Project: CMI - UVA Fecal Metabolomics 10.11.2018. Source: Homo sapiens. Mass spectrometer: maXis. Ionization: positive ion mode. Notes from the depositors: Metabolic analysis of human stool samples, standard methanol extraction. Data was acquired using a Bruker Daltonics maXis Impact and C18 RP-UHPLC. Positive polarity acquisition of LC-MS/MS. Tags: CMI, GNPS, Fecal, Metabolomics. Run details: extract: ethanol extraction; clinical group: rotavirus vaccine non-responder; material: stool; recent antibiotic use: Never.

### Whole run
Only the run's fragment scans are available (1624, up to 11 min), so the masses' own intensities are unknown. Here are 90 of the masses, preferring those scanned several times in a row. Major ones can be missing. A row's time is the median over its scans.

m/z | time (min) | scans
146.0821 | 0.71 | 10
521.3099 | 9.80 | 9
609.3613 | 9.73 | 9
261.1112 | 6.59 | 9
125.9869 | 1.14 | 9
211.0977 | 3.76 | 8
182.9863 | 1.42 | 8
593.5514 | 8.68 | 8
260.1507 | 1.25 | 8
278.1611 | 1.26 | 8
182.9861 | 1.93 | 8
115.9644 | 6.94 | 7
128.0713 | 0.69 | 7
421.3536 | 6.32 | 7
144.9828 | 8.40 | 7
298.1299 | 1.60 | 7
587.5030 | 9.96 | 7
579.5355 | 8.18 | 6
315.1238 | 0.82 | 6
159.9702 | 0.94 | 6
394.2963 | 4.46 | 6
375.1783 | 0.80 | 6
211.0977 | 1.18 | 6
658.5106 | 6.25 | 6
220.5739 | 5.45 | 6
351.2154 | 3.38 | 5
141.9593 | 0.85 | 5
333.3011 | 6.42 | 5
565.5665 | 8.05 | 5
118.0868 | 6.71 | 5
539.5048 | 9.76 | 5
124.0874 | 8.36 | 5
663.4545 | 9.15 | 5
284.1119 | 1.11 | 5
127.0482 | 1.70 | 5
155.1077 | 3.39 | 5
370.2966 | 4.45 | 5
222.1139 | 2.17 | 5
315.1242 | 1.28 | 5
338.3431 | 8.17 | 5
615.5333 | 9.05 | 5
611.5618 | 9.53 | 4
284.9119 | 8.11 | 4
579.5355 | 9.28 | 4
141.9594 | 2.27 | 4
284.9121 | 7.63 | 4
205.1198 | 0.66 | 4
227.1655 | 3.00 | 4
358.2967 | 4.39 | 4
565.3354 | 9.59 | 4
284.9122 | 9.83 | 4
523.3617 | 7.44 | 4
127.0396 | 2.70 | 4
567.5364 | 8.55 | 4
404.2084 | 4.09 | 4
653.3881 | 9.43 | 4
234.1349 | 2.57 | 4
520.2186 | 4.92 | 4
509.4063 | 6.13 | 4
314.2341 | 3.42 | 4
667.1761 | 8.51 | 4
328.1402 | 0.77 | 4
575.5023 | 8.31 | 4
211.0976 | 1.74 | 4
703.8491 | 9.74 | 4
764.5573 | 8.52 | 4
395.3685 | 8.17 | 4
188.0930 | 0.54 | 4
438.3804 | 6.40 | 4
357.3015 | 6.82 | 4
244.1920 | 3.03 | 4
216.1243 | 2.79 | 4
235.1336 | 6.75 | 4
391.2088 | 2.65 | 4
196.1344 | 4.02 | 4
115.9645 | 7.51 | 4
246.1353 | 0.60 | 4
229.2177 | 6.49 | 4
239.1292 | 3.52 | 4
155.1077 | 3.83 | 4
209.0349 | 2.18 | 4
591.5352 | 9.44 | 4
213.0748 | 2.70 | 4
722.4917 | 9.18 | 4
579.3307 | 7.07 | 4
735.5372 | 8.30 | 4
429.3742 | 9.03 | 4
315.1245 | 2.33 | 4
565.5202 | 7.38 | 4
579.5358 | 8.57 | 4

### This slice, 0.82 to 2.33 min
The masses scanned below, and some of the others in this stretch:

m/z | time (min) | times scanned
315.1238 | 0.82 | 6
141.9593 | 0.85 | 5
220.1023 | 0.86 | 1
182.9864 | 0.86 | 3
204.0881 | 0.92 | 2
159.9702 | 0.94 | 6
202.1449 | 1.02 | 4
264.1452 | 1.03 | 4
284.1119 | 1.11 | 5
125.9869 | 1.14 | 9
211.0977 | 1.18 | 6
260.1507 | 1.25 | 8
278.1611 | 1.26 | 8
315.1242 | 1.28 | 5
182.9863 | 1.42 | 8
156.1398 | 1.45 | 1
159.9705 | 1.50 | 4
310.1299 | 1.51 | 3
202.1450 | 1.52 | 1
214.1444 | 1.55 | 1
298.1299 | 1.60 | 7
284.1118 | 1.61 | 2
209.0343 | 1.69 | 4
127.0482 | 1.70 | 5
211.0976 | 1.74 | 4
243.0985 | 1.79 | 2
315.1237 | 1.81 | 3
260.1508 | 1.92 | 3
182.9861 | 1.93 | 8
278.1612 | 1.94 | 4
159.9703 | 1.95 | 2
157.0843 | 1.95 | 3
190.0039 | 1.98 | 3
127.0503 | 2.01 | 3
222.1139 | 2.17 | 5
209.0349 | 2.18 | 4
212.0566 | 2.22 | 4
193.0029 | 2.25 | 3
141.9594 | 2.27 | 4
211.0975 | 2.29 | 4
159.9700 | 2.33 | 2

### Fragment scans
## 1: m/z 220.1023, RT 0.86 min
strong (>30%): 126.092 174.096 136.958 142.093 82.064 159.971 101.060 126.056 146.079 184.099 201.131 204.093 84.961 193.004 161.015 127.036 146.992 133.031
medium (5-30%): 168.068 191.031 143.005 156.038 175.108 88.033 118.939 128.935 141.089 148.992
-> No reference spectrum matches. Formula: undetermined. Precursor loses CH2O2 to 174.096. Small ions: 126.092 C7H12NO+, 101.060 C5H9O2+.

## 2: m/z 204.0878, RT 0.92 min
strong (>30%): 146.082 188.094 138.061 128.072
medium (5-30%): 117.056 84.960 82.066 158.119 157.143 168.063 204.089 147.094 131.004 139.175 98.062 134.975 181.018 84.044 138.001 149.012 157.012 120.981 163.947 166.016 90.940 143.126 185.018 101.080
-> The ion is C8H14NO5+. Some main peaks are unassigned, so the spectrum may be mixed.

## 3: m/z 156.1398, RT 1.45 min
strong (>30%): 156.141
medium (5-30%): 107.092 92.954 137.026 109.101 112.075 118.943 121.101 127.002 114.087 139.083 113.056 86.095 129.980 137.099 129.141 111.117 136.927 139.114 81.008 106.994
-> Ion formula probably C9H18NO+. May be an in-source fragment. Some main peaks are unassigned, so the spectrum may be mixed.

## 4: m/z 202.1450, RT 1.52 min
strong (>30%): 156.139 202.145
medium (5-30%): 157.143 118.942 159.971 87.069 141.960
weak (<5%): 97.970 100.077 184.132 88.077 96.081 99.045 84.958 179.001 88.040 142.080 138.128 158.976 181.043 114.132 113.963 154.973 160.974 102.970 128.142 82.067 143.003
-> C10H20NO3+; most likely C10H19NO3 as [M+H]+. No structure assigned. This scan alone may not settle the call. (p = 0.79).
Peaks:
- 202.145 = C10H20NO3+ precursor
- 156.139 = C9H18NO+ (CH2O2 lost)

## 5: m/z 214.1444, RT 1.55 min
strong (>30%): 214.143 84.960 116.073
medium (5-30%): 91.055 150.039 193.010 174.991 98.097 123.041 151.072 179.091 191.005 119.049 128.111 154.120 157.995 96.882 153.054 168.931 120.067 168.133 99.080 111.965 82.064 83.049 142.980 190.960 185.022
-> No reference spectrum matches. Formula: undetermined. Small ions: 98.097 C6H12N+.

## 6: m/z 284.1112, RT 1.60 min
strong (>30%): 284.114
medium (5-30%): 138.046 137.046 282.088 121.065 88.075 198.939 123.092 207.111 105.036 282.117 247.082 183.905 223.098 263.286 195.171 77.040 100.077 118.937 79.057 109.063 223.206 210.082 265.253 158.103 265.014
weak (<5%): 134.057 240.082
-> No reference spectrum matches. Formula: undetermined. Small ions: 137.046 C5H5N4O+, 123.092 C7H11N2+, 121.065 C8H9O+.

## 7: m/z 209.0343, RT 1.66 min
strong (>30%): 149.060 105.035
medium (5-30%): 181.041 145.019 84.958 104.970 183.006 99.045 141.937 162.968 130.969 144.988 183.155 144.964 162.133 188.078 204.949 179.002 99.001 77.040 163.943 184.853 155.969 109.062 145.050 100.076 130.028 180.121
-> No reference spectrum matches. Formula: undetermined. Precursor loses CH2O2 + H2O to 145.019. Small ions: 99.045 C5H7O2+.

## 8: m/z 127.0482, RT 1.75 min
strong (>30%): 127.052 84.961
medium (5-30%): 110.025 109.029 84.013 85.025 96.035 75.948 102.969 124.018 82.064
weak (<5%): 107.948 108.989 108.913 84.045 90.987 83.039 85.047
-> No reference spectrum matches. Formula: undetermined.

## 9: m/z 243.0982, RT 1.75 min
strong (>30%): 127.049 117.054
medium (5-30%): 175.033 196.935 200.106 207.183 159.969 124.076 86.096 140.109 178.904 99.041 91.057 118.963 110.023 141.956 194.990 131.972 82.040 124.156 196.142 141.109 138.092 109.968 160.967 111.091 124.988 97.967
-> The ion is C10H15N2O5+.

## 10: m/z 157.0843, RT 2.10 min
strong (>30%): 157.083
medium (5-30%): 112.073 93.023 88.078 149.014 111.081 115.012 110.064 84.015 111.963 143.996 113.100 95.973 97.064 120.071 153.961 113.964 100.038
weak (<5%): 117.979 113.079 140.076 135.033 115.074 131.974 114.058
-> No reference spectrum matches. Formula: undetermined. Precursor loses C2H2O to 115.074, C2H4O2 to 97.064.

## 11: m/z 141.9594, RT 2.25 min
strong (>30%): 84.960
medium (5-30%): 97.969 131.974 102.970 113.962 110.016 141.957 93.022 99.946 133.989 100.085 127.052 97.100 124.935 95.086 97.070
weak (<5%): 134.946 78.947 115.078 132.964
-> Likely inorganic or metal-containing ion. (p = 0.80)

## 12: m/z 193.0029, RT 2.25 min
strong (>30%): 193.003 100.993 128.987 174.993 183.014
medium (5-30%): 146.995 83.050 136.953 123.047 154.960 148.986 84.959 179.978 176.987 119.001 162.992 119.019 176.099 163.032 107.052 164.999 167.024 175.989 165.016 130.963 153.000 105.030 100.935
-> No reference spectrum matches. Formula: undetermined. Precursor loses H2O to 174.993, CH2O to 162.992, CH2O2 + H2O to 128.987, C2H2O3 to 119.001.

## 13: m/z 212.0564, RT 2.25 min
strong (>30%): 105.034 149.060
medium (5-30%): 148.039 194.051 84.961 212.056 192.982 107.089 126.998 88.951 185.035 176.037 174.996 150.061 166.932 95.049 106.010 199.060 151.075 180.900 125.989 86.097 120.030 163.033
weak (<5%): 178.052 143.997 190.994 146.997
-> Ion formula probably C9H10NO5+.

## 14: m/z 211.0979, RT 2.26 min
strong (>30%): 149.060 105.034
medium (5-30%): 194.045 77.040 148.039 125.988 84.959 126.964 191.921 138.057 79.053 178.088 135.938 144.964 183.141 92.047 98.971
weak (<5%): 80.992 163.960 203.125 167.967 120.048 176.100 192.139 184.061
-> C11H15O4+; most likely C11H14O4 as [M+H]+. No structure assigned. (p = 0.82).
Ranked candidates for C11H14O4 [M+H]+:
- 2-(2-Hydroxyethoxy)ethyl benzoate, O=C(OCCOCCO)c1ccccc1, p=0.21
- something else, p=0.79
Peaks:
- 149.060 = C9H9O2+ (C2H6O2 lost)
- 105.034 = C7H5O+ (C4H10O3 lost)

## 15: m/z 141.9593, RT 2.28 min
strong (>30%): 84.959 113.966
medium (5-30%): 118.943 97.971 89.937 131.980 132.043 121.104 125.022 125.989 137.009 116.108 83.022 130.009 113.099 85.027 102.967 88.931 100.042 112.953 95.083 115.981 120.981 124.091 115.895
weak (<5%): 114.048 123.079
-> Likely inorganic or metal-containing ion. This scan alone may not settle the call. (p = 0.78)

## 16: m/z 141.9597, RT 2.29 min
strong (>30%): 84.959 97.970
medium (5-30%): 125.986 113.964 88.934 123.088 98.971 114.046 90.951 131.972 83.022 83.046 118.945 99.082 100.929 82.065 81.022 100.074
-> Likely inorganic or metal-containing ion. (p = 0.80)

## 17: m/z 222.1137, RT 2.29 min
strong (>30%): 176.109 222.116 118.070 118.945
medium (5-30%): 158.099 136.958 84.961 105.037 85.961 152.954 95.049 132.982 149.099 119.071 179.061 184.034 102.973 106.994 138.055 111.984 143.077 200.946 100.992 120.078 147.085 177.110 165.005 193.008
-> C12H16NO3+; most likely C12H15NO3 as [M+H]+. No structure assigned. Some main peaks are unassigned, so the spectrum may be mixed.

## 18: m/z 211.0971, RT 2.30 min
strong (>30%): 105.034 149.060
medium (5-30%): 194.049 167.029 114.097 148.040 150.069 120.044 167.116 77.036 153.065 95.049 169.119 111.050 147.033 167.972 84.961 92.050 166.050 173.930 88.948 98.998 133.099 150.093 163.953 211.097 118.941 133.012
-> C11H15O4+; most likely C11H14O4 as [M+H]+. No structure assigned. (p = 0.81). Likely class: Benzene and substituted derivatives.
Ranked candidates for C11H14O4 [M+H]+:
- 2-(2-Hydroxyethoxy)ethyl benzoate, O=C(OCCOCCO)c1ccccc1, p=0.31
- 2-(1-hydroxyethoxy)ethyl benzoate, CC(O)OCCOC(=O)c1ccccc1, p=0.05
- 2-(methoxymethoxy)ethyl benzoate, COCOCCOC(=O)c1ccccc1, p=0.03
- something else, p=0.61
Peaks:
- 211.097 = C11H15O4+ precursor
- 149.060 = C9H9O2+ (C2H6O2 lost)
- 105.034 = C7H5O+ (C4H10O3 lost)
- 95.049 = C6H7O+ (C5H8O3 lost)

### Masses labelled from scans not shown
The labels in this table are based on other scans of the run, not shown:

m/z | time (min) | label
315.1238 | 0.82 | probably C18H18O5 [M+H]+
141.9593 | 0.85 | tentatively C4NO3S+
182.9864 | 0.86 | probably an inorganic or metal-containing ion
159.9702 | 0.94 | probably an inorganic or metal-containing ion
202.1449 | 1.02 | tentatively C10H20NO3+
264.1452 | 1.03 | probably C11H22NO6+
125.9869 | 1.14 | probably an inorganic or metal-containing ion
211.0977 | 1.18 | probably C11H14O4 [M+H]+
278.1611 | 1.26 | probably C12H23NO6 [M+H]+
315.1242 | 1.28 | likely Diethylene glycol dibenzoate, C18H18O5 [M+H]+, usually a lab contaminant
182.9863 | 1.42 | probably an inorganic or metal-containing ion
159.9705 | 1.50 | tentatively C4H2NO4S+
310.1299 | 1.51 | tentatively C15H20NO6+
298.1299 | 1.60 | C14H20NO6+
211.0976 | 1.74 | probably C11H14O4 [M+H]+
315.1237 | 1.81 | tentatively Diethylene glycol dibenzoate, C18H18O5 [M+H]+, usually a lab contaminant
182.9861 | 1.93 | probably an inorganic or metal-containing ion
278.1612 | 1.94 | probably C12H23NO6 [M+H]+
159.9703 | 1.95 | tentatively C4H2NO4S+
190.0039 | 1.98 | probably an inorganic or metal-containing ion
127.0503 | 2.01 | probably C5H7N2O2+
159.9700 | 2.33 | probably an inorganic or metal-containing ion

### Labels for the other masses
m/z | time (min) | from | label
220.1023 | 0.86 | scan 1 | unassigned
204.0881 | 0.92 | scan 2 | probably C8H14NO5+ (the spectrum may be mixed)
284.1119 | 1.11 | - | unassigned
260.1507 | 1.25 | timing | probably [M+H-H2O]+ of the molecule that gives 278.1611 (C12H23NO6)
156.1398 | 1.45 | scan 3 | tentatively C9H18NO+ (the spectrum may be mixed)
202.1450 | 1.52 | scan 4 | probably C10H19NO3 [M+H]+
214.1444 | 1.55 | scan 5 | unassigned
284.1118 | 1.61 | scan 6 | unassigned
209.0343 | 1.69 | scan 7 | unassigned
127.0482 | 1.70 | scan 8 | unassigned
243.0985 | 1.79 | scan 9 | probably C10H15N2O5+
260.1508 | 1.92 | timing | probably [M+H-H2O]+ of the molecule that gives 278.1612 (C12H23NO6)
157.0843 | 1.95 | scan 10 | unassigned
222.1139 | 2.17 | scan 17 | probably C12H15NO3 [M+H]+ (the spectrum may be mixed)
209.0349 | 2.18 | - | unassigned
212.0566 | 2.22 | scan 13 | tentatively C9H10NO5+
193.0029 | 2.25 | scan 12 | unassigned
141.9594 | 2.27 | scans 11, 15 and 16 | probably an inorganic or metal-containing ion
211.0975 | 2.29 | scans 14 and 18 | probably C11H14O4 [M+H]+

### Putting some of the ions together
- At 1.26 min, 2 masses probably come from one molecule, C12H23NO6: 278.1611 [M+H]+ and 260.1507 [M+H-H2O]+.
- At 1.94 min, 2 masses probably come from one molecule, C12H23NO6: 278.1612 [M+H]+ and 260.1508 [M+H-H2O]+.